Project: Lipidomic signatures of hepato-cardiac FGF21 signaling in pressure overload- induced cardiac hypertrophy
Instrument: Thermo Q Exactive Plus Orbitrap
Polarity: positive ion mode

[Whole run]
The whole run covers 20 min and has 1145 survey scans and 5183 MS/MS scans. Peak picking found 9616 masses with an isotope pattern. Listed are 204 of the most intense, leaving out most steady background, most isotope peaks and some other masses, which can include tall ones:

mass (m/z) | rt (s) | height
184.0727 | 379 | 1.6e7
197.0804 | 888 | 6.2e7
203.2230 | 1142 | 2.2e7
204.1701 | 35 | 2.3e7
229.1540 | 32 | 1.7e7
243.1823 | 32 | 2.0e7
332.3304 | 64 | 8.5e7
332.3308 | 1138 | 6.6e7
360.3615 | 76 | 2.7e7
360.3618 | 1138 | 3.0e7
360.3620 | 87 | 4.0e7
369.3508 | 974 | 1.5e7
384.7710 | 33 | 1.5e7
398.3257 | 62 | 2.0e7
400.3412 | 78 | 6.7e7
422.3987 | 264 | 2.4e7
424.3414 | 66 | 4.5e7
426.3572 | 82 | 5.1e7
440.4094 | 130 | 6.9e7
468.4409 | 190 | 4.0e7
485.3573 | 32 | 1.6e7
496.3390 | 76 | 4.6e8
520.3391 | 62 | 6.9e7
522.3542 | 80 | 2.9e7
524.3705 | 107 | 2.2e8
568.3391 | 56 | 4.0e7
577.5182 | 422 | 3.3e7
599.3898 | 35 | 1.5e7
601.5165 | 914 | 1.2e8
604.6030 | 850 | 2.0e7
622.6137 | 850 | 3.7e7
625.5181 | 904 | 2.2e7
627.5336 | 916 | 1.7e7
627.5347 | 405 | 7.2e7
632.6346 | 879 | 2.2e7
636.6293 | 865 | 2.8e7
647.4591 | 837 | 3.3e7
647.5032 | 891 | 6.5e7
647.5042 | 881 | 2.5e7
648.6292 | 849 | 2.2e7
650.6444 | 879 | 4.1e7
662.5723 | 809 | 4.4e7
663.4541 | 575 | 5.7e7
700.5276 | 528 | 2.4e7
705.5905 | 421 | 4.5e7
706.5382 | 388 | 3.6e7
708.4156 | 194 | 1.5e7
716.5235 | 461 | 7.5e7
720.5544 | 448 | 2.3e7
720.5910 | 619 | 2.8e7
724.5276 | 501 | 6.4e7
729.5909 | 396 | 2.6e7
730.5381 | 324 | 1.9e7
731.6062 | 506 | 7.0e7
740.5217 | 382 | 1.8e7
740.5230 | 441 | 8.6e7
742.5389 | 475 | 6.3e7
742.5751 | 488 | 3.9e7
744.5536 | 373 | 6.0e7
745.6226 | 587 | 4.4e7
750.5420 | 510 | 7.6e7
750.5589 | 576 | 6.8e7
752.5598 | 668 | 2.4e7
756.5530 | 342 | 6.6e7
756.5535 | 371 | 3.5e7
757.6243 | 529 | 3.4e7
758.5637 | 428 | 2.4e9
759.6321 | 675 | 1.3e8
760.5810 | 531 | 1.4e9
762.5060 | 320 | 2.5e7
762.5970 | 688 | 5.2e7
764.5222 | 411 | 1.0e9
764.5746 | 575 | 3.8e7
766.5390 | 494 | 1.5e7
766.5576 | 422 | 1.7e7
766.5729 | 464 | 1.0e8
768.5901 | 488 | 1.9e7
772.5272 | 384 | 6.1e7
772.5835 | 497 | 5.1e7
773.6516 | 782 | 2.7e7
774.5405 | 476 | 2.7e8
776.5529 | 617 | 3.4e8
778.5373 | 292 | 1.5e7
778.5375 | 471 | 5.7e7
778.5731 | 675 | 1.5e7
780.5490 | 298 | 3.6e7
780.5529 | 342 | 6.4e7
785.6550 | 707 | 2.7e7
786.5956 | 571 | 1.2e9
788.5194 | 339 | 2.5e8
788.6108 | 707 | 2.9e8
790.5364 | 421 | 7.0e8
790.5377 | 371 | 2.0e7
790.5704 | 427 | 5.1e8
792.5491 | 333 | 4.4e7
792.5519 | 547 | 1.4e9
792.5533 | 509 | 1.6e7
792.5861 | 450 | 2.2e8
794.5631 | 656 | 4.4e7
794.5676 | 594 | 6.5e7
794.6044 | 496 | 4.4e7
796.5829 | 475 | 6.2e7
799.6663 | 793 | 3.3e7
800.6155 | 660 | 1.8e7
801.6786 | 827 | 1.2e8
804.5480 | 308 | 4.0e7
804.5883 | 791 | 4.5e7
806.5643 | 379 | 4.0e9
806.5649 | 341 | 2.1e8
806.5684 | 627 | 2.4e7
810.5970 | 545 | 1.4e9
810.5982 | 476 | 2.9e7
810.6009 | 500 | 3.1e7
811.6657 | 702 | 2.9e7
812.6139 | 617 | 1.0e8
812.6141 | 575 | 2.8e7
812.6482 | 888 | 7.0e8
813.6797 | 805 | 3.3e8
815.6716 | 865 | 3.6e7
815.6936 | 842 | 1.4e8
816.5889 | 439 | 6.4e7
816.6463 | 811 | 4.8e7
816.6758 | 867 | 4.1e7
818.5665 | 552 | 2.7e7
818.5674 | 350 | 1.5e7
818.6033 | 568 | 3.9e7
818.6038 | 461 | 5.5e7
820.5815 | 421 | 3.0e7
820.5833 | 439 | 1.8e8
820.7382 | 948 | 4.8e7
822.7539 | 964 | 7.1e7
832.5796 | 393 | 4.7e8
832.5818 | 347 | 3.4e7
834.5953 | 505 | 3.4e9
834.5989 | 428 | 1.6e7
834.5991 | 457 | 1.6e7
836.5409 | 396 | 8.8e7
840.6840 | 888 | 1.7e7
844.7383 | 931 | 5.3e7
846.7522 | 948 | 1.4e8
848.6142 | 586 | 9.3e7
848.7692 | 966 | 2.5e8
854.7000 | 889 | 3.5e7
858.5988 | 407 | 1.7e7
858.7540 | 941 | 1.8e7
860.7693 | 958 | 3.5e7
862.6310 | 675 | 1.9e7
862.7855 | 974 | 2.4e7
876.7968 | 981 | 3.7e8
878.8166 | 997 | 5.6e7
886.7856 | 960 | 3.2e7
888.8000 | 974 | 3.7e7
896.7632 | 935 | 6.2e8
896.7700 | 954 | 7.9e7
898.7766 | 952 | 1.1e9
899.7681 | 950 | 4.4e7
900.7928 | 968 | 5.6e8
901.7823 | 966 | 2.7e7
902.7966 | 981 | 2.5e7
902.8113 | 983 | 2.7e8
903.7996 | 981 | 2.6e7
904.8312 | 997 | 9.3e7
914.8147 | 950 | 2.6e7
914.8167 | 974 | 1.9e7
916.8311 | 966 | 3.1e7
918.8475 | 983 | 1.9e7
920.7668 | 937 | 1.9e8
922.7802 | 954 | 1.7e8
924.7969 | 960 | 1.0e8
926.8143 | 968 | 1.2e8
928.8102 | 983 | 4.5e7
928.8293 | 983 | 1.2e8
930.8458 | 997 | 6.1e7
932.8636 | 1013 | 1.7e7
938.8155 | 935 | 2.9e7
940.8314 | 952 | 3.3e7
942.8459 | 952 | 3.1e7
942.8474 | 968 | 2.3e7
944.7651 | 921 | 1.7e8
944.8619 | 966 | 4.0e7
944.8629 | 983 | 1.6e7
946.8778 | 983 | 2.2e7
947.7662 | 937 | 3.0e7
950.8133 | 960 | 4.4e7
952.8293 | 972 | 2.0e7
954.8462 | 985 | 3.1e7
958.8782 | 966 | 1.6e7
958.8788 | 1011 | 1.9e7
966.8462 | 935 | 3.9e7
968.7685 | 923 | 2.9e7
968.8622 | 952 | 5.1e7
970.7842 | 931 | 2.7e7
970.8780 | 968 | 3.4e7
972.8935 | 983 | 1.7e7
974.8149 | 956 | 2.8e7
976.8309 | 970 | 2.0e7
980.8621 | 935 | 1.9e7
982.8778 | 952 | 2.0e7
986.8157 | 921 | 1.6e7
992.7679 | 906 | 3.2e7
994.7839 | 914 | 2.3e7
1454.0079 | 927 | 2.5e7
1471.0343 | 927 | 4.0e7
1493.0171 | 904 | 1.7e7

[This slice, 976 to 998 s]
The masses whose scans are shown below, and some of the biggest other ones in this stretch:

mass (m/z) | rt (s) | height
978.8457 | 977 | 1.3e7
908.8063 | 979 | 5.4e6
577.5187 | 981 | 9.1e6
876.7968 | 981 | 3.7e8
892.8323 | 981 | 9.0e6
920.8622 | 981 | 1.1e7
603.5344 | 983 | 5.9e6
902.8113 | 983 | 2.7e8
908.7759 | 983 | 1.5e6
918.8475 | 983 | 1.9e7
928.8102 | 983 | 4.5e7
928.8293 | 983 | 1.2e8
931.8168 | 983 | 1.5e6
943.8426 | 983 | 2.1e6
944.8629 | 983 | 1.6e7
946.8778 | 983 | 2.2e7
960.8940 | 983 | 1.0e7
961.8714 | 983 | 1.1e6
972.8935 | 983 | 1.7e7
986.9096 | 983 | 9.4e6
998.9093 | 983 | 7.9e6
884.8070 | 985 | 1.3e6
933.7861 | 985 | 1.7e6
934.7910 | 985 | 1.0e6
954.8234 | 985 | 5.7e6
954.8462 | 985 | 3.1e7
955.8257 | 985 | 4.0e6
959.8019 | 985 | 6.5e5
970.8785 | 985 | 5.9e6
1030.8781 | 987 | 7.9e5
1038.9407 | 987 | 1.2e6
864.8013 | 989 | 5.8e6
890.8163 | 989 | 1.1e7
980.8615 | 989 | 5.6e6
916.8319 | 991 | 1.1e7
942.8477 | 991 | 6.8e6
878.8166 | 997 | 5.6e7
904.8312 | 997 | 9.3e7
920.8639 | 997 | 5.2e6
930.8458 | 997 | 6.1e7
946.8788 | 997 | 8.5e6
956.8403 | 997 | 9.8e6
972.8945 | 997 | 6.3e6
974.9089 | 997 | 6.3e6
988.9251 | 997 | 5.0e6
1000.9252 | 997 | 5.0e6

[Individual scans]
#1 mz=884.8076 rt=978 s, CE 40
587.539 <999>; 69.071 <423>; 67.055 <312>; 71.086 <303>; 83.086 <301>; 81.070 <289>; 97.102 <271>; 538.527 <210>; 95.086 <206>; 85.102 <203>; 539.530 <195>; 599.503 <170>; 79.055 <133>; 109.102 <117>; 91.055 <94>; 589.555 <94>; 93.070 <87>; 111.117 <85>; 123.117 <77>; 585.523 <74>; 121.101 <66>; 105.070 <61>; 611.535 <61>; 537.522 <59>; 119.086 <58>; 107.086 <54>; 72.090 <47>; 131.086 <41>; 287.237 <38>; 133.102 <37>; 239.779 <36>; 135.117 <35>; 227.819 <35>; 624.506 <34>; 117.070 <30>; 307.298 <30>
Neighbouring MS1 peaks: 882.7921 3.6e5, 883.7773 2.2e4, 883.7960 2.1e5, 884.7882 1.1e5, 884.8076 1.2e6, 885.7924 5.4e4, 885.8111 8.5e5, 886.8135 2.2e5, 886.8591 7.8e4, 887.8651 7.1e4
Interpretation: C57H106NO5+; most likely C57H102O5 as [M+NH4]+. No structure assigned. This scan alone may not settle the call.
Annotated peaks: 67.055: C5H7+ | 69.071: C5H9+ | 71.086: C5H11+ | 79.055: C6H7+ | 81.070: C6H9+ | 83.086: C6H11+ | 85.102: C6H13+ | 91.055: C7H7+ | 93.070: C7H9+ | 95.086: C7H11+ | 97.102: C7H13+ | 105.070: C8H9+ | 107.086: C8H11+ | 109.102: C8H13+ | 111.117: C8H15+ | 119.086: C9H11+ | 121.101: C9H13+ | 123.117: C9H15+ | 131.086: C10H11+ | 585.523: C39H69O3+ | 587.539: C39H71O3+ | 589.555: C39H73O3+ | 599.503: C39H67O4+

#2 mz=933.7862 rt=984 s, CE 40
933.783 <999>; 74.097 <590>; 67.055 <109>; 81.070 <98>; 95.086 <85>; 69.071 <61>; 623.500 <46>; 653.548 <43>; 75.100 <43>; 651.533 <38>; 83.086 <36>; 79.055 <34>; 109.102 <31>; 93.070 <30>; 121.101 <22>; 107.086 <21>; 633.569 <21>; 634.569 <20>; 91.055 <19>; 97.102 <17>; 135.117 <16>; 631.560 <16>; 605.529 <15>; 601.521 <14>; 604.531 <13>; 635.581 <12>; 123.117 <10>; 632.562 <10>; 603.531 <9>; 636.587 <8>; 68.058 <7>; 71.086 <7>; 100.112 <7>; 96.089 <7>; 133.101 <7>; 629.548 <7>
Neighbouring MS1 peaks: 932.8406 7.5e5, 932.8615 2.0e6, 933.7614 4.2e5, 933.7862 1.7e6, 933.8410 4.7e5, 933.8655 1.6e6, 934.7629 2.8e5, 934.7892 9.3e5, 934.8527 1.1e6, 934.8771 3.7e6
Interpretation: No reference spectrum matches. No formula scored well. By mass alone: 109.102 C8H13+, 95.086 C7H11+, 93.070 C7H9+, 83.086 C6H11+, 81.070 C6H9+, 79.055 C6H7+, 74.097 C4H12N+, 69.071 C5H9+, 67.055 C5H7+. The spectrum may be mixed.

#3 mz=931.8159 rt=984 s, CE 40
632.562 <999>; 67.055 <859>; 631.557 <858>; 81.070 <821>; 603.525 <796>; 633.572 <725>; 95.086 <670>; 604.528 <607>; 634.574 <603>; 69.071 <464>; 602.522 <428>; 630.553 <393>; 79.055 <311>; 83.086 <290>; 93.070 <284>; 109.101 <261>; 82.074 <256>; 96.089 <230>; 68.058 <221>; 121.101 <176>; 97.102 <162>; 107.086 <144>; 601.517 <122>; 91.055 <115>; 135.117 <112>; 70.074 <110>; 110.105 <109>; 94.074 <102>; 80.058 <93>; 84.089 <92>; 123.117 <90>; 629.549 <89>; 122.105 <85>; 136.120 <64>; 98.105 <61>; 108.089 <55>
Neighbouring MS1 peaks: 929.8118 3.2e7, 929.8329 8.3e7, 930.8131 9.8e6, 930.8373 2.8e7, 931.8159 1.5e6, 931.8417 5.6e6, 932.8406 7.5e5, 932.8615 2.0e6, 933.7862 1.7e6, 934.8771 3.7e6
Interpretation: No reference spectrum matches. No formula scored well. By mass alone: 135.117 C10H15+, 123.117 C9H15+, 121.101 C9H13+, 109.101 C8H13+, 107.086 C8H11+, 97.102 C7H13+, 95.086 C7H11+, 93.070 C7H9+, 91.055 C7H7+, 83.086 C6H11+, 81.070 C6H9+, 79.055 C6H7+, 69.071 C5H9+, 67.055 C5H7+. The spectrum may be mixed.

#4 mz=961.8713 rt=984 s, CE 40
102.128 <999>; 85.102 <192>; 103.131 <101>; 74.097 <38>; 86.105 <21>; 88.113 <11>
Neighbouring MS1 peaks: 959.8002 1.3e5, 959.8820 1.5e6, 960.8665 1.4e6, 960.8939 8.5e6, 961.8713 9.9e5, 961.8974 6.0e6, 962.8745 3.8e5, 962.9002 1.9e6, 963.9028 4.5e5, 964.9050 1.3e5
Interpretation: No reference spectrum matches. No formula scored well. By mass alone: 102.128 C6H16N+, 85.102 C6H13+. The spectrum may be mixed.

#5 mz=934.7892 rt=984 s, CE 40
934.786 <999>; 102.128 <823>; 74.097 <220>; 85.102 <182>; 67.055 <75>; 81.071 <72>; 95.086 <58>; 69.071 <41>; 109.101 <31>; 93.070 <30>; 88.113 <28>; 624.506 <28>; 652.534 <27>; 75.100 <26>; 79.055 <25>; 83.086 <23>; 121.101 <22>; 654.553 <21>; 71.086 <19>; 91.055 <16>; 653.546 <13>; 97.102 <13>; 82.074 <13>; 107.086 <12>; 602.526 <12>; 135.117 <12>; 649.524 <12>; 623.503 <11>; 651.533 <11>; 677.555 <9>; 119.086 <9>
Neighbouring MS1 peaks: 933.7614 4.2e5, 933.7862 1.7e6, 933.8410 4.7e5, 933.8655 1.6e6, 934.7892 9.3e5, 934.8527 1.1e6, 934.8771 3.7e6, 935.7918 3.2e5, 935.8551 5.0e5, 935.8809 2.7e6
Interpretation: Tentative composition C59H106NaO6+. What was isolated is the M+1 isotope of that ion. The spectrum may be mixed.

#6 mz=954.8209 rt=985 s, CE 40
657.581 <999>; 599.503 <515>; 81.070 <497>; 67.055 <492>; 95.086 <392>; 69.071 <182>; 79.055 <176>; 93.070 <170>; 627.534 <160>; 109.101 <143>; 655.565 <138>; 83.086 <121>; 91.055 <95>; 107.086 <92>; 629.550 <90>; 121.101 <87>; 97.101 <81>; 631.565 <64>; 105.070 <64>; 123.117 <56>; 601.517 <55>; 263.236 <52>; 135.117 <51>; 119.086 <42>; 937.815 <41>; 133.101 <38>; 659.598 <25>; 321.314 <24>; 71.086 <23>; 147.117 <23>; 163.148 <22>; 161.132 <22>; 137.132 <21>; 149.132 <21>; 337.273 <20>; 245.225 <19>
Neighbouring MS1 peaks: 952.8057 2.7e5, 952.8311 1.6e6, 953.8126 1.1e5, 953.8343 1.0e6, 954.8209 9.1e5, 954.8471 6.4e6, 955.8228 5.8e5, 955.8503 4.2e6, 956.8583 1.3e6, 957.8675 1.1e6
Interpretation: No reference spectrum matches. No formula scored well. By mass alone: 135.117 C10H15+, 123.117 C9H15+, 121.101 C9H13+, 109.101 C8H13+, 107.086 C8H11+, 105.070 C8H9+, 97.101 C7H13+, 95.086 C7H11+, 93.070 C7H9+, 91.055 C7H7+, 83.086 C6H11+, 81.070 C6H9+, 79.055 C6H7+, 69.071 C5H9+, 67.055 C5H7+. The spectrum may be mixed.

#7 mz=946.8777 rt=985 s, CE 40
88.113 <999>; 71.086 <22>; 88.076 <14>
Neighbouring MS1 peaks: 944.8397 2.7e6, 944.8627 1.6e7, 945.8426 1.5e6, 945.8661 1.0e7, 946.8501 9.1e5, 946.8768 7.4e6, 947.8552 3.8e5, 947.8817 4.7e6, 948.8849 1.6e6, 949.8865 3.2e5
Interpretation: Tentative composition C60H116NO6+. Likely class: Glycerolipids.

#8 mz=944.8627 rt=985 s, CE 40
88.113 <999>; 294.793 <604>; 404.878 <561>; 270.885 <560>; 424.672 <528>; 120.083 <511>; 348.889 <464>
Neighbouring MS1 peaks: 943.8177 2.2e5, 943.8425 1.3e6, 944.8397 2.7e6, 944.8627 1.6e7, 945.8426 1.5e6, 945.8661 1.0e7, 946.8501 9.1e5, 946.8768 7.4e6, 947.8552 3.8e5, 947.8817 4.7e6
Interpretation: Tentative composition C60H114NO6+. Some main peaks are unassigned, so the spectrum may be mixed.

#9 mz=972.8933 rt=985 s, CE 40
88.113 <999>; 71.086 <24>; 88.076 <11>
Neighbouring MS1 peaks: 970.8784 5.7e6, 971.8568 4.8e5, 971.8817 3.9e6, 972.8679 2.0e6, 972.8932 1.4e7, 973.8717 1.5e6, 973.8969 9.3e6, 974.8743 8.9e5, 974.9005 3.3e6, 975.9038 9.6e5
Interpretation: Ion formula C62H118NO6+; adduct and structure open.

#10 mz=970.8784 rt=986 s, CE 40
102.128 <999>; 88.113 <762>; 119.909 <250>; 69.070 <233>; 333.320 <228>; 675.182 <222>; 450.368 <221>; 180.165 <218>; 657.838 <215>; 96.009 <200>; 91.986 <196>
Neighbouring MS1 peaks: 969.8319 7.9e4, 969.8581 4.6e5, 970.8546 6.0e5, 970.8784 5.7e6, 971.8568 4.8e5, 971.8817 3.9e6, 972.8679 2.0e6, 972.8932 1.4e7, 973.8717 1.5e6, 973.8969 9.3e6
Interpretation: Tentative composition C62H116NO6+.
Annotated peaks: 69.070: C5H9+

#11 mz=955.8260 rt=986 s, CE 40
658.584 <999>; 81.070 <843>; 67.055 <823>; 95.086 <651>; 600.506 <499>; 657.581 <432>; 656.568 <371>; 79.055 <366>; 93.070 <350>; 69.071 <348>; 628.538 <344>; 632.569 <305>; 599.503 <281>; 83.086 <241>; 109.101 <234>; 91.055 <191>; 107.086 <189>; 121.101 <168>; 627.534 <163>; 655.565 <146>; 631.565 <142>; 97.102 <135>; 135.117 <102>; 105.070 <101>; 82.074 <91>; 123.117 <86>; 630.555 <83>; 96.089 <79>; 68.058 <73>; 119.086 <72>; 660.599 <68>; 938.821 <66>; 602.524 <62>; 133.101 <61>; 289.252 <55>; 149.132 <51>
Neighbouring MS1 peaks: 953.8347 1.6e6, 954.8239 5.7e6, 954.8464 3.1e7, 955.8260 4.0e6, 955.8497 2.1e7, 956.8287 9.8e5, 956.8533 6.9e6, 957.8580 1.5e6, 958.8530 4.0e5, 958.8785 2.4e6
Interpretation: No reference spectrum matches. No formula scored well. By mass alone: 149.132 C11H17+, 135.117 C10H15+, 133.101 C10H13+, 123.117 C9H15+, 121.101 C9H13+, 119.086 C9H11+, 109.101 C8H13+, 107.086 C8H11+, 105.070 C8H9+, 97.102 C7H13+, 95.086 C7H11+, 93.070 C7H9+, 91.055 C7H7+, 83.086 C6H11+, 81.070 C6H9+, 79.055 C6H7+, 69.071 C5H9+, 67.055 C5H7+. Possible markers: 91.055 (benzyl or tropylium). The spectrum may be mixed.

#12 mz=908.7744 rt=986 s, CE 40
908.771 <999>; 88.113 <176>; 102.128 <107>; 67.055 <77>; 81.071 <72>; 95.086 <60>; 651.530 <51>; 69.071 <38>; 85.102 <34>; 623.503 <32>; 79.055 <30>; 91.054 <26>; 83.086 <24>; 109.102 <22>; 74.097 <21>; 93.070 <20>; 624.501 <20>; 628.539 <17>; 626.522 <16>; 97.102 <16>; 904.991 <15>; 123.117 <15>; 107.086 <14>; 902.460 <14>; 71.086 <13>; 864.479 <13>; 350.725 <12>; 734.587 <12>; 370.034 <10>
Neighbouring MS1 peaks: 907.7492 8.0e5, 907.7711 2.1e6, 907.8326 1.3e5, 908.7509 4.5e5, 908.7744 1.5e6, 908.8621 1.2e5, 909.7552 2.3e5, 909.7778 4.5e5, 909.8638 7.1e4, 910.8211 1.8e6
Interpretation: Ion formula C57H104NaO6+; adduct and structure open. What was isolated is the M+1 isotope of that ion.

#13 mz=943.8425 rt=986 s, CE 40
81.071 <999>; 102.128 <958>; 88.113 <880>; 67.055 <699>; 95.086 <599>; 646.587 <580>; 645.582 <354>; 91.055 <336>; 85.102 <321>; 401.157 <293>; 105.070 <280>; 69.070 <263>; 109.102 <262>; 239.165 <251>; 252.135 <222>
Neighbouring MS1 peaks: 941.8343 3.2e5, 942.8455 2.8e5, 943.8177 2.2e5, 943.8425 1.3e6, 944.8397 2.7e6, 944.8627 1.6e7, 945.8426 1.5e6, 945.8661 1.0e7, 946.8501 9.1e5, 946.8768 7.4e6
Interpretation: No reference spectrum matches. No formula scored well. By mass alone: 109.102 C8H13+, 105.070 C8H9+, 102.128 C6H16N+, 95.086 C7H11+, 91.055 C7H7+, 88.113 C5H14N+, 85.102 C6H13+, 81.071 C6H9+, 69.070 C5H9+, 67.055 C5H7+. Possible markers: 91.055 (benzyl or tropylium).

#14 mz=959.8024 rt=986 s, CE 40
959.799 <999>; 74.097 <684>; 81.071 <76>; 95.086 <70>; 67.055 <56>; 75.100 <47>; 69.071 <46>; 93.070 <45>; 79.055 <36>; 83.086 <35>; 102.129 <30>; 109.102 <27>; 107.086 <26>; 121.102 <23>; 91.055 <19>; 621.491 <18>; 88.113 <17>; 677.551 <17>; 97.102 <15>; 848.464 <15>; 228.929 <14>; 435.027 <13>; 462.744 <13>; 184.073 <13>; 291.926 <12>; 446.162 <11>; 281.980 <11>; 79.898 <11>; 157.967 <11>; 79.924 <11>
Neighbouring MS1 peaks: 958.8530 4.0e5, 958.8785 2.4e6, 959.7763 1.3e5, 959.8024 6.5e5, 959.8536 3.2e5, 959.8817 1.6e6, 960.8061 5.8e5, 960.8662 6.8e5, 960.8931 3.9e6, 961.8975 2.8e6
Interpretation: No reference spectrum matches. No formula scored well. By mass alone: 95.086 C7H11+, 93.070 C7H9+, 83.086 C6H11+, 81.071 C6H9+, 79.055 C6H7+, 74.097 C4H12N+, 69.071 C5H9+, 67.055 C5H7+. The spectrum may be mixed.

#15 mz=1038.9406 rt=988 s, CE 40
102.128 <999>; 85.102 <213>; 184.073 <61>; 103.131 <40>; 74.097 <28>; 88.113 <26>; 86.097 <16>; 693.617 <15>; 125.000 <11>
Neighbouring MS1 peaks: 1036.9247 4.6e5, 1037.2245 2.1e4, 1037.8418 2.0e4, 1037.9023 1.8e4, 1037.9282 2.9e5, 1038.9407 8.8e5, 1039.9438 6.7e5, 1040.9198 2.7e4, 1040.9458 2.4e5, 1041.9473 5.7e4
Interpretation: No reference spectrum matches. No formula scored well. By mass alone: 102.128 C6H16N+, 85.102 C6H13+.

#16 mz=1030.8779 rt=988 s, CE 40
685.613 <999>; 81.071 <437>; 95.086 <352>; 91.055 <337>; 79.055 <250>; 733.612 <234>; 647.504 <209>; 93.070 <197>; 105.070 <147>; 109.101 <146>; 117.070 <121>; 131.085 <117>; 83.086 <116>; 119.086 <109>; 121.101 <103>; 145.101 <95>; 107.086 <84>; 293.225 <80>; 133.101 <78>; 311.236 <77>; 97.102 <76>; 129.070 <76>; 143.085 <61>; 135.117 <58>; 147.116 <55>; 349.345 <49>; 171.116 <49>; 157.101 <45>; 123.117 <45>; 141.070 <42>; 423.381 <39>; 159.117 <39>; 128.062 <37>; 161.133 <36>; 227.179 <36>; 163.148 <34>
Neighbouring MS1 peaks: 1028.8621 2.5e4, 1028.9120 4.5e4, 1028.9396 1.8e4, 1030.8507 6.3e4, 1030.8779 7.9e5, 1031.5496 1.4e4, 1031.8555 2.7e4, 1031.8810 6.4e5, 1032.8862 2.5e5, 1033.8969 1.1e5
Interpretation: Tentative composition C67H116NO6+.
Annotated peaks: 79.055: C6H7+ | 81.071: C6H9+ | 83.086: C6H11+ | 91.055: C7H7+ | 93.070: C7H9+ | 95.086: C7H11+ | 97.102: C7H13+ | 105.070: C8H9+ | 107.086: C8H11+ | 109.101: C8H13+ | 117.070: C9H9+ | 119.086: C9H11+ | 121.101: C9H13+ | 123.117: C9H15+ | 129.070: C10H9+ | 131.085: C10H11+ | 133.101: C10H13+ | 135.117: C10H15+ | 141.070: C11H9+ | 143.085: C11H11+ | 145.101: C11H13+ | 147.116: C11H15+ | 157.101: C12H13+ | 171.116: C13H15+ | 311.236: C22H31O+ | 349.345: C24H45O+ | 647.504: C43H67O4+ | 685.613: C45H81O4+ | 733.612: C49H81O4+

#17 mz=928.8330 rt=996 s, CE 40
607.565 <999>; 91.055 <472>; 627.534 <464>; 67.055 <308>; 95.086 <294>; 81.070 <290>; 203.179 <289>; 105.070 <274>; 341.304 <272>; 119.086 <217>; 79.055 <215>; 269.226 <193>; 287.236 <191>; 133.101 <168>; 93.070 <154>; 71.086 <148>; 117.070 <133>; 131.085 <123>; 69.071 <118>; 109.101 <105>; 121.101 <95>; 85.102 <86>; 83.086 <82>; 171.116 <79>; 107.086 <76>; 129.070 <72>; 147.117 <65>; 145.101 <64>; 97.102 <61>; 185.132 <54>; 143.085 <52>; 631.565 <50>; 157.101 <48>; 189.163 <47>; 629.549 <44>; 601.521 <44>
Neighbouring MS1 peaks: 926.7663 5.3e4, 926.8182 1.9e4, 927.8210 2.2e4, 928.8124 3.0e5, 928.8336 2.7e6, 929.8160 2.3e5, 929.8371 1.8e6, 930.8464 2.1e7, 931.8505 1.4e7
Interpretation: triacylglycerol; TG 56:4; C59H106O6; [M+NH4]+.
Annotated peaks: 67.055: C5H7+ | 69.071: C5H9+ | 71.086: C5H11+ | 79.055: C6H7+ | 81.070: C6H9+ | 83.086: C6H11+ | 85.102: C6H13+ | 91.055: C7H7+ | 93.070: C7H9+ | 95.086: C7H11+ | 97.102: C7H13+ | 105.070: C8H9+ | 107.086: C8H11+ | 109.101: C8H13+ | 117.070: C9H9+ | 119.086: C9H11+ | 121.101: C9H13+ | 129.070: C10H9+ | 131.085: C10H11+ | 133.101: C10H13+ | 143.085: C11H11+ | 145.101: C11H13+ | 147.117: C11H15+ | 157.101: C12H13+ | 185.132: C14H17+ | 189.163: C14H21+ | 203.179: C15H23+ | 269.226: C20H29+ | 287.236: C20H31O+ | 341.304: C21H41O3+ | 601.521: C39H69O4+ | 607.565: C39H75O4+ | 627.534: C41H71O4+ | 629.549: C41H73O4+ | 631.565: C41H75O4+

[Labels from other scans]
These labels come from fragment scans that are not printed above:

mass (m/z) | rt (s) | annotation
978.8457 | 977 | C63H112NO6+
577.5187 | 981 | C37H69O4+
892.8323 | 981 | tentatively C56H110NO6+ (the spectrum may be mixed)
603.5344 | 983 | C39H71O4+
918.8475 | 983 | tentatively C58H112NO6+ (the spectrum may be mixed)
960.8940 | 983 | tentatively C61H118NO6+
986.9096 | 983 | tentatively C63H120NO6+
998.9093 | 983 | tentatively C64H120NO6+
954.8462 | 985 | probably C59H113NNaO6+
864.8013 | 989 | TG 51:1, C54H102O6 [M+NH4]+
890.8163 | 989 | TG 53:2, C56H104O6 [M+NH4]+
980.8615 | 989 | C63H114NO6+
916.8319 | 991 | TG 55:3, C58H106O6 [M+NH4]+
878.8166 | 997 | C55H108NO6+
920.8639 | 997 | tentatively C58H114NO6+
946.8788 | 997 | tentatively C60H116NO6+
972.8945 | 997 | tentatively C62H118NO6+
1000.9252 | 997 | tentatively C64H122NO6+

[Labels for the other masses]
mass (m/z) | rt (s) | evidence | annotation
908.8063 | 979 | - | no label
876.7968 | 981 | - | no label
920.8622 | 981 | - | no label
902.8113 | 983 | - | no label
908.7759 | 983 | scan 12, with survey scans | probably an isotope peak of 907.7712
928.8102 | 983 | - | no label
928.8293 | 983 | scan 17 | TG 56:4, C59H106O6 [M+NH4]+
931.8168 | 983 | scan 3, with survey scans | probably an isotope peak of 928.8102
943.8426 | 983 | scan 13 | no label
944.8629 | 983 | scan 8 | tentatively C60H114NO6+ (the spectrum may be mixed)
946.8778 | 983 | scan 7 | tentatively C60H116NO6+
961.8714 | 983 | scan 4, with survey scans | probably an isotope peak of 960.8680
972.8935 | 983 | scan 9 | C62H118NO6+
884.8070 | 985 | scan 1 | probably C57H102O5 [M+NH4]+
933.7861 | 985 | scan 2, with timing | probably [M+Na]+ of the molecule that gives 928.8293 (TG 56:4)
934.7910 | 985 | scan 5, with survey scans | probably an isotope peak of 933.7861
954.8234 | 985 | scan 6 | no label
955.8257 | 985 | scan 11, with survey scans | probably an isotope peak of 954.8234
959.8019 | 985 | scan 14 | no label
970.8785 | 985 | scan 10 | tentatively C62H116NO6+
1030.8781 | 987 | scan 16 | tentatively C67H116NO6+
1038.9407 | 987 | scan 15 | no label
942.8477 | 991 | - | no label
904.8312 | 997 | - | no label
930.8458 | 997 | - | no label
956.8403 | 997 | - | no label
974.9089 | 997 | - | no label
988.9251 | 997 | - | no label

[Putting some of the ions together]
- At 983 s, 2 masses probably come from one molecule, TG 56:4 (C59H106O6): 928.8293 [M+NH4]+ and 933.7861 [M+Na]+.